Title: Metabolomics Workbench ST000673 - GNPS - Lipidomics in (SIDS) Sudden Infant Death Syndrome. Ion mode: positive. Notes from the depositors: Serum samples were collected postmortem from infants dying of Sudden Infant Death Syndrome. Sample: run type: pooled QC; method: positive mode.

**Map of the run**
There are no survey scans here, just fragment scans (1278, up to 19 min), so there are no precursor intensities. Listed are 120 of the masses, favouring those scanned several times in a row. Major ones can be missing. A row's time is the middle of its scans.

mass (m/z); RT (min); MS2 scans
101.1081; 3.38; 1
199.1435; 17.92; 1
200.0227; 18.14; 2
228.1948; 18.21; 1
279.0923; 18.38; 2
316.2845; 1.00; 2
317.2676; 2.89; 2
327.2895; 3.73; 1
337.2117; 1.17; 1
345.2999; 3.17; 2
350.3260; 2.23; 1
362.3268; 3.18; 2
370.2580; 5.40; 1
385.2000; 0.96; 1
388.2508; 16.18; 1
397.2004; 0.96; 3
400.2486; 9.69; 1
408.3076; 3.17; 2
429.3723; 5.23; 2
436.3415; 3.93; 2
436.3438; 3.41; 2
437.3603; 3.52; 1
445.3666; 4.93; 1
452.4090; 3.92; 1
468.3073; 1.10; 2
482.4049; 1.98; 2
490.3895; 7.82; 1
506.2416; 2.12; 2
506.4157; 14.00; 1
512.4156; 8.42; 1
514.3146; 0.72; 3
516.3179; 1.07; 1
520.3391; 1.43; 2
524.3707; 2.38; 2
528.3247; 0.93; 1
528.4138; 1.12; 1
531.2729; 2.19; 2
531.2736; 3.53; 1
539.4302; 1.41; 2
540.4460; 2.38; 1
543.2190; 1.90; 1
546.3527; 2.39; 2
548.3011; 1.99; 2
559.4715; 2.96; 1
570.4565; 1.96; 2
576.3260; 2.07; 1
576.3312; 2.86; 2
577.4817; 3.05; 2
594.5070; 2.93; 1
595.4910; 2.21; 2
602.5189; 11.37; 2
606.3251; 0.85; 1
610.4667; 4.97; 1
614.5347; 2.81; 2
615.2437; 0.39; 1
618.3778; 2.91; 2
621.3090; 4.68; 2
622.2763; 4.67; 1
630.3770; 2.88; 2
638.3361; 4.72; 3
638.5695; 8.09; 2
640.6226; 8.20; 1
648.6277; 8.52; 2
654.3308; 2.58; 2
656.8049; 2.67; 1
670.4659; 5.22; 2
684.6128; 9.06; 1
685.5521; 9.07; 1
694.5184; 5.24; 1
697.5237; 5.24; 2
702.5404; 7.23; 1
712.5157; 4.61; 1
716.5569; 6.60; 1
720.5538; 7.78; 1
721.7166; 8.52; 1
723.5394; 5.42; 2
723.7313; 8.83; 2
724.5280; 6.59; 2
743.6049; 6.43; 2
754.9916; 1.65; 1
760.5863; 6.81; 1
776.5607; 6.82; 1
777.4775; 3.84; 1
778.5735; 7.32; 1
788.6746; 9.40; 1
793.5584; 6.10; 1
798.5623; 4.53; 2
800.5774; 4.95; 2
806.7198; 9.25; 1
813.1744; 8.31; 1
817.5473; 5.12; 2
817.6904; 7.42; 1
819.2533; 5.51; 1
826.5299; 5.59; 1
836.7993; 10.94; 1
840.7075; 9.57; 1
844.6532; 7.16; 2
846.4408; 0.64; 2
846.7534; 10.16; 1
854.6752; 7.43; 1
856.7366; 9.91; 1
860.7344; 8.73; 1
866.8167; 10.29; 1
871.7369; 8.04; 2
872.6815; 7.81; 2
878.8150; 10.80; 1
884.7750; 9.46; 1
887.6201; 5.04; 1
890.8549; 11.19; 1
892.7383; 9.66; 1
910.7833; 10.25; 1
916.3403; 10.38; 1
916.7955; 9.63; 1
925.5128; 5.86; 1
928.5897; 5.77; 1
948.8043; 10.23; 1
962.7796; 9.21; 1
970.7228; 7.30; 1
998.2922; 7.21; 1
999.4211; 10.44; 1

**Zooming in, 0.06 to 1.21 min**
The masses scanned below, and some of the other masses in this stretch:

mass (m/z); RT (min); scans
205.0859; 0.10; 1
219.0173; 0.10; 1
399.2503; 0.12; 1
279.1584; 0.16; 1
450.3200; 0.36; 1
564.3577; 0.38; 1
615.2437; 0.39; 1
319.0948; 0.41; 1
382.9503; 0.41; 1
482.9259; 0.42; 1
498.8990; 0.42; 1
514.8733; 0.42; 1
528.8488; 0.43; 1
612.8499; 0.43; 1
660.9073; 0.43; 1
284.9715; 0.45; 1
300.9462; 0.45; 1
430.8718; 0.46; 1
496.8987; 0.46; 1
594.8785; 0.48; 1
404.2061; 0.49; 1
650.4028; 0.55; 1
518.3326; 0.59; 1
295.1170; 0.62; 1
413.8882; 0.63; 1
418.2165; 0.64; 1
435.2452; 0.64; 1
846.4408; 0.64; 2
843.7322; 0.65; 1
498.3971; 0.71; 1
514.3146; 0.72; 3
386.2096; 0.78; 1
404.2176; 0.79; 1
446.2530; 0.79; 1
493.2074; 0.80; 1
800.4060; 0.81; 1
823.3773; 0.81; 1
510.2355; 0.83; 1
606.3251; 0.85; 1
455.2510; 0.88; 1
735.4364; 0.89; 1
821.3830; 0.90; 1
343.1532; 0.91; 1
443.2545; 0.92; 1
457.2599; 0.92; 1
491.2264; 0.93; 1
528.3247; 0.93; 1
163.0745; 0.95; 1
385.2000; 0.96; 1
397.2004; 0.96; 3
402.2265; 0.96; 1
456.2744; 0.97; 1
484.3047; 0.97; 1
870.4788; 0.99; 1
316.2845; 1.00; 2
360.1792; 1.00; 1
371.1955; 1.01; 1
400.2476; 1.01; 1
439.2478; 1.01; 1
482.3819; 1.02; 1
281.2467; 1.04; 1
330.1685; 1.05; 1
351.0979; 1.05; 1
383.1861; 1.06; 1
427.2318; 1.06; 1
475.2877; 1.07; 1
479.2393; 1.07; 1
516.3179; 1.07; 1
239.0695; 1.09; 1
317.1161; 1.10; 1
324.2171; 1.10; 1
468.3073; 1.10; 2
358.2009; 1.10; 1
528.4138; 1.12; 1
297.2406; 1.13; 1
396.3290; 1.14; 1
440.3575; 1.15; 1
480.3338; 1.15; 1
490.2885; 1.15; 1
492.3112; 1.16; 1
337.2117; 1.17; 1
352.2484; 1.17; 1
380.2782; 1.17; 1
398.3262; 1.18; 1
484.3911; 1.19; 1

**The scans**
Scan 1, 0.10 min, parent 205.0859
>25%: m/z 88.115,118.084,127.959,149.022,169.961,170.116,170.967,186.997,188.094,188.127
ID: Tentative composition C12H13O3+. The call may need more than this one scan. Much of the strong signal is not assigned to this ion.

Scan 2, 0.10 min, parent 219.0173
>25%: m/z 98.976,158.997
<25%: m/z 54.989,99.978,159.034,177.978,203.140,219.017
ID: Likely metal adduct ion.

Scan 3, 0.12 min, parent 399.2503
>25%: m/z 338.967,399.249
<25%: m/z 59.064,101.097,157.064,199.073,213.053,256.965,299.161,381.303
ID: Tentative composition C18H40O7P+.

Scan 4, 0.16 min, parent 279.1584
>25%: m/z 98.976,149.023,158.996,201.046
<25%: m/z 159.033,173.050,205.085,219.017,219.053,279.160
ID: Probably not a sample metabolite as such: calcium adduct ion, CaC10H27N2O4+.

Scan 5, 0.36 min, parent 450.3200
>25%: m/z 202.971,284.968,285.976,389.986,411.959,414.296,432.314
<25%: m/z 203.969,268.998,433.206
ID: Tentative composition C26H44NO5+.

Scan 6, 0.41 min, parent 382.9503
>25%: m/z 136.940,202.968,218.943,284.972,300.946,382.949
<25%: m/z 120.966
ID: Likely inorganic or metal-containing ion.

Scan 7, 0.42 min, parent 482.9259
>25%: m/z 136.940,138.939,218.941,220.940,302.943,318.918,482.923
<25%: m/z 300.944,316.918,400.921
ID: Likely inorganic or metal-containing ion.

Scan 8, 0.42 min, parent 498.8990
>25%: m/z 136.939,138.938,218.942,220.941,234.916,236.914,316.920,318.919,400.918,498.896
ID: Likely salt cluster ion.

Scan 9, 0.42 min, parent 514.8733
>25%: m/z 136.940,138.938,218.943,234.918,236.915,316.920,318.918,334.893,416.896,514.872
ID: Likely inorganic or metal-containing ion.

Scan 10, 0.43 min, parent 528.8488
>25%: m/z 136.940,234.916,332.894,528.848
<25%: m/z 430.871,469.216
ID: Likely inorganic or metal-containing ion.

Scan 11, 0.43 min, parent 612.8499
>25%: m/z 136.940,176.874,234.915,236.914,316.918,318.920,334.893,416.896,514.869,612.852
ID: Likely inorganic or metal-containing ion.

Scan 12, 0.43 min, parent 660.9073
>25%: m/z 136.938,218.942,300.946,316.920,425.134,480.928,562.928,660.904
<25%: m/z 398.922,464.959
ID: Likely inorganic or metal-containing ion.

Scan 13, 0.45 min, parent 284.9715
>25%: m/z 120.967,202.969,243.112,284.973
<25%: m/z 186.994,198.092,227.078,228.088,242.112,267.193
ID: Probably not a sample metabolite as such: salt cluster ion, C6H9O6Na3K+.

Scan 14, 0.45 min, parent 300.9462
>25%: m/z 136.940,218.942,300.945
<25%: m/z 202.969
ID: Likely inorganic or metal-containing ion.

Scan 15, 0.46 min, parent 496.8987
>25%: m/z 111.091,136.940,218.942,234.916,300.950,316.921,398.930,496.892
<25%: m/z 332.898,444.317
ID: Likely inorganic or metal-containing ion.

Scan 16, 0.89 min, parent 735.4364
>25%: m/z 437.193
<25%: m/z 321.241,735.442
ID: Ranked ion formulas (unconfirmed): C47H63N2OS2+ 0.20. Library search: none.

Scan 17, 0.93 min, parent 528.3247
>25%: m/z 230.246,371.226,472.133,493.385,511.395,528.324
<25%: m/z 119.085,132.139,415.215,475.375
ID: Low-mass fragments fit 132.139 C7H18NO+, 119.085 C9H11+. No confident formula. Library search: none.

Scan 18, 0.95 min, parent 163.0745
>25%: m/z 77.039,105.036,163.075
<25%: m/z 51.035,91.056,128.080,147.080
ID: Tentative composition C10H11O2+. May be an in-source fragment.

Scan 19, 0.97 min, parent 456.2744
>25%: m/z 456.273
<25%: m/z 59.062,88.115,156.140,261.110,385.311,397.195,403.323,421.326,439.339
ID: No confident formula. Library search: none.

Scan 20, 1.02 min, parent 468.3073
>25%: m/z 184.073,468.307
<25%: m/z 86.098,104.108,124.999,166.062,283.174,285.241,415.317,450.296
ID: Level 3: LPC 14:0 | C22H46NO7P | [M+H]+.
Assigned peaks:
- 124.999 C2H6O4P+
- 184.073 C5H15NO4P+
- 285.241 C17H33O3+
- 450.296 C22H45NO6P+ loss of H2O
- 468.307 C22H47NO7P+ (precursor)

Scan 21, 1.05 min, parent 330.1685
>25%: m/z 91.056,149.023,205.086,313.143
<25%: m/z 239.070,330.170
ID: Benzyl butyl phthalate, CCCCOC(=O)c1ccccc1C(=O)OCc1ccccc1 or a close isomer (C19H20O4, [M+NH4]+).
Assigned peaks:
- 149.023 C8H5O3+
- 205.086 C12H13O3+
- 313.143 C19H21O4+ loss of NH3
- 330.170 C19H24NO4+ (precursor)

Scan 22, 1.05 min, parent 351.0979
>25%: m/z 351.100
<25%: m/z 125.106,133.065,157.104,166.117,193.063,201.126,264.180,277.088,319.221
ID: Elutes with scan 21, and together they fit one molecule, C19H20O4, as [M+NH4]+ there and [M+K]+ here. So this ion is probably C19H20KO4+.

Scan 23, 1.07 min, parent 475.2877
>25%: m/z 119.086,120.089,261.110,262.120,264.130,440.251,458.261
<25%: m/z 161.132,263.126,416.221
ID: Precursor loses NH3 to 458.261, H2O + NH3 to 440.251. Low-mass fragments fit 161.132 C12H17+, 119.086 C9H11+. Ranked ion formulas (unconfirmed): C23H40N4NaO5+ 0.48. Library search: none.

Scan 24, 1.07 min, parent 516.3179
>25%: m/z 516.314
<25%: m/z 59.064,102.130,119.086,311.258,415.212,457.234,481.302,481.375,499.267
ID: Low-mass fragments fit 119.086 C9H11+. No confident formula. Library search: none.

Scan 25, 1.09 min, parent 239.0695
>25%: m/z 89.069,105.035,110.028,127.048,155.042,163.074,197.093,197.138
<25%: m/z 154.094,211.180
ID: Precursor loses C5H7NO3 to 110.028. No confident formula. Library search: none.

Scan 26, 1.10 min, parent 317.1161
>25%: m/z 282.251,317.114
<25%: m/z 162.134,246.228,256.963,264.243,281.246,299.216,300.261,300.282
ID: No confident formula. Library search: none.

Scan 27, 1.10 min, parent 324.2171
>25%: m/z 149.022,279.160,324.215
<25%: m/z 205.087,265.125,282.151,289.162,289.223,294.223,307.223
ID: Tentative composition C18H30NO4+. This scan alone may not settle the call.

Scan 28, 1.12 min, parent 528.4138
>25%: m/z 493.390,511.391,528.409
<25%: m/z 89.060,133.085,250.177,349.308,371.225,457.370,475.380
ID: Low-mass fragments fit 89.060 C4H9O2+. No confident formula. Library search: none.

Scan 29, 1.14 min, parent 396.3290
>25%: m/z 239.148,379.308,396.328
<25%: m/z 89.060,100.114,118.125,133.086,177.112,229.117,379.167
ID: Low-mass fragments fit 133.086 C6H13O3+, 89.060 C4H9O2+. No confident formula. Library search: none.

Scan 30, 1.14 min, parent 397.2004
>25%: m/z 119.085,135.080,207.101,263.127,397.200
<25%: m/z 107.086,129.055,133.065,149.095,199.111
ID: Tentative composition C24H29O5+.
Assigned peaks:
- 107.086 C8H11+
- 119.085 C9H11+
- 129.055 C6H9O3+
- 133.065 C9H9O+
- 135.080 C9H11O+
- 199.111 C14H15O+
- 207.101 C12H15O3+
- 263.127 C15H19O4+
- 397.200 C24H29O5+ (precursor)
Candidates for C24H30O6 [M+H-H2O]+, with the chance of each:
- Dimethyldibenzylidene sorbitol, Cc1ccc(C2OC3COC(c4ccc(C)c(C)c4)OC3C(C(O)CO)O2)cc1C (0.10)
- Cc1cc(C)cc(C2OC3COC(c4cc(C)cc(C)c4)OC3C(C(O)CO)O2)c1 (0.03)
- none of these (0.87)

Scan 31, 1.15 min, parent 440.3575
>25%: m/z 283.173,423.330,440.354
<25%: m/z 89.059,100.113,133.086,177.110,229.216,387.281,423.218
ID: Low-mass fragments fit 100.113 C6H14N+, 89.059 C4H9O2+. No confident formula. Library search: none.

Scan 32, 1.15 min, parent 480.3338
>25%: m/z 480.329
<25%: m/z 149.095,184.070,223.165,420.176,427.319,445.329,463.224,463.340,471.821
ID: No confident formula. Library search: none.

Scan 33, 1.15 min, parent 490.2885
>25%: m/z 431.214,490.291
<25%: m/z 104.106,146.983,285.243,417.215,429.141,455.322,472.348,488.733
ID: Comes out with scan 20, and together they fit one molecule, C22H46NO7P, as [M+H]+ there and [M+Na]+ here. Without that clue: Precursor loses C3H9N to 431.214. Low-mass fragments fit 104.106 C5H14NO+. No confident formula. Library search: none.

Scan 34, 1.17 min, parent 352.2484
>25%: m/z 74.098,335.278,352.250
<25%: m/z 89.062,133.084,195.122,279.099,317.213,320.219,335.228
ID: The ion is C20H34NO4+. This scan alone may not settle the call. Much of the strong signal is not assigned to this ion.

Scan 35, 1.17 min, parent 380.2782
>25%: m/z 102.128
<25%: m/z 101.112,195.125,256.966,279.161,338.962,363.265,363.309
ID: Ranked ion formulas (unconfirmed): C22H38NO4+ 0.53. Assuming C22H38NO4+: assigned product ions: 279.161 C16H23O4+, 102.128 C6H16N+. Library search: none.

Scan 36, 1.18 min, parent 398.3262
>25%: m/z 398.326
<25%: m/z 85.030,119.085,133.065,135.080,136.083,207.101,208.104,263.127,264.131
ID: Tentative composition C23H44NO4+.

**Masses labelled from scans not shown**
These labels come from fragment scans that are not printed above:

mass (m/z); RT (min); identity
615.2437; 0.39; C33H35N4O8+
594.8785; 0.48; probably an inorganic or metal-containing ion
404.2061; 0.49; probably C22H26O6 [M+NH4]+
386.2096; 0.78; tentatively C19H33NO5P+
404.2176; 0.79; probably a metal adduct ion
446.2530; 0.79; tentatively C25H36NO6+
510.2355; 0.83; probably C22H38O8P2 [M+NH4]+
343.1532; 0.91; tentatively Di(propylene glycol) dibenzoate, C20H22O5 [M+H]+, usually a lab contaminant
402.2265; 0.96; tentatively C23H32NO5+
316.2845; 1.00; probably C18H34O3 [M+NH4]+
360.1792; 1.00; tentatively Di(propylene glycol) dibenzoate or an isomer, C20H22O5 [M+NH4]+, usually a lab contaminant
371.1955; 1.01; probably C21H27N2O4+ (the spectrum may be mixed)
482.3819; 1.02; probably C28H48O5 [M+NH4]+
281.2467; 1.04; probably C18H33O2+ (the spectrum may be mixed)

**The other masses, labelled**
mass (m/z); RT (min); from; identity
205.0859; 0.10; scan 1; tentatively C12H13O3+ (the spectrum may be mixed)
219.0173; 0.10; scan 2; probably a metal adduct ion
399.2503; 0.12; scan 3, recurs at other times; tentatively C18H40O7P+ (perhaps background, or a peak's tail)
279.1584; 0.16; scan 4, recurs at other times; probably a calcium adduct ion (perhaps background, or a peak's tail)
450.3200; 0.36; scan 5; tentatively C26H44NO5+
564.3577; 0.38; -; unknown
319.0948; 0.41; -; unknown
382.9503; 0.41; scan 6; probably an inorganic or metal-containing ion
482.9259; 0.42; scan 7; probably an inorganic or metal-containing ion
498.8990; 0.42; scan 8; probably a salt cluster ion
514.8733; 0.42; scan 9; probably an inorganic or metal-containing ion
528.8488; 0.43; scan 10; probably an inorganic or metal-containing ion
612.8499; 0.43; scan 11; probably an inorganic or metal-containing ion
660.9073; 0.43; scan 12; probably an inorganic or metal-containing ion
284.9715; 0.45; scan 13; probably a salt cluster ion
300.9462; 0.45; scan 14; probably an inorganic or metal-containing ion
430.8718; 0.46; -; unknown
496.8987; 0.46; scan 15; probably an inorganic or metal-containing ion
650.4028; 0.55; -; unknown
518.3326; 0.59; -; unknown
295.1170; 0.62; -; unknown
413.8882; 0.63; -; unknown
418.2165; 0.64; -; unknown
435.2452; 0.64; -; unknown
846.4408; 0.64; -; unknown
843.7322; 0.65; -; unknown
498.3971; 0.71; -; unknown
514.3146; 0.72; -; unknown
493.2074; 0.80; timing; probably [M+H]+ of the molecule that gives 510.2355 (C22H38O8P2)
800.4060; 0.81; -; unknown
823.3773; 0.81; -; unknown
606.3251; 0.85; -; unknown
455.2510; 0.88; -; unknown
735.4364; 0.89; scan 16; unknown
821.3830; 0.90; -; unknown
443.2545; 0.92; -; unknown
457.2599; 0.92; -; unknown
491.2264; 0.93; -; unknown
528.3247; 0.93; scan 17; unknown
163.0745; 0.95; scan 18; tentatively C10H11O2+
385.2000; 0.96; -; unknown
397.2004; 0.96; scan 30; tentatively C24H29O5+
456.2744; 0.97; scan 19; unknown
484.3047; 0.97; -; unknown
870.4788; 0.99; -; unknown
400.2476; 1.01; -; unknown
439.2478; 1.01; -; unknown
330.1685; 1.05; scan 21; Benzyl butyl phthalate or an isomer, C19H20O4 [M+NH4]+, usually a lab contaminant
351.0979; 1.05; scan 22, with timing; probably [M+K]+ of the molecule that gives 330.1685 (Benzyl butyl phthalate or an isomer), usually a lab contaminant
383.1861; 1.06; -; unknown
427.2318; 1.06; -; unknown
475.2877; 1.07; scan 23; unknown
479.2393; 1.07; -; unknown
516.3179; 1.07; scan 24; unknown
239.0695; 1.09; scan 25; unknown
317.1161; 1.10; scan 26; unknown
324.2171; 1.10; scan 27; tentatively C18H30NO4+
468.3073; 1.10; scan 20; LPC 14:0, C22H46NO7P [M+H]+
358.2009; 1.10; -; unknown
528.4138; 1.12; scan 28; unknown
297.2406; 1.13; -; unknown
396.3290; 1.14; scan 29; unknown
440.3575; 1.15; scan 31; unknown
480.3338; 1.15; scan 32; unknown
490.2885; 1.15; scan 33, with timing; probably [M+Na]+ of the molecule that gives 468.3073 (LPC 14:0)
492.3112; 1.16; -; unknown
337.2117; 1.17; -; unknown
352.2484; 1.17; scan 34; probably C20H34NO4+ (the spectrum may be mixed)
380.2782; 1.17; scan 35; unknown
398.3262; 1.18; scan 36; tentatively C23H44NO4+
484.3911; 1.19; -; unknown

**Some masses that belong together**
- At 0.83 min, 2 masses probably come from one molecule, C22H38O8P2: 510.2355 [M+NH4]+ and 493.2074 [M+H]+.
- At 1.05 min, 2 masses probably come from one molecule, Benzyl butyl phthalate or an isomer (C19H20O4), usually a lab contaminant: 330.1685 [M+NH4]+ and 351.0979 [M+K]+.
- At 1.10 min, 2 masses probably come from one molecule, LPC 14:0 (C22H46NO7P): 468.3073 [M+H]+ and 490.2885 [M+Na]+.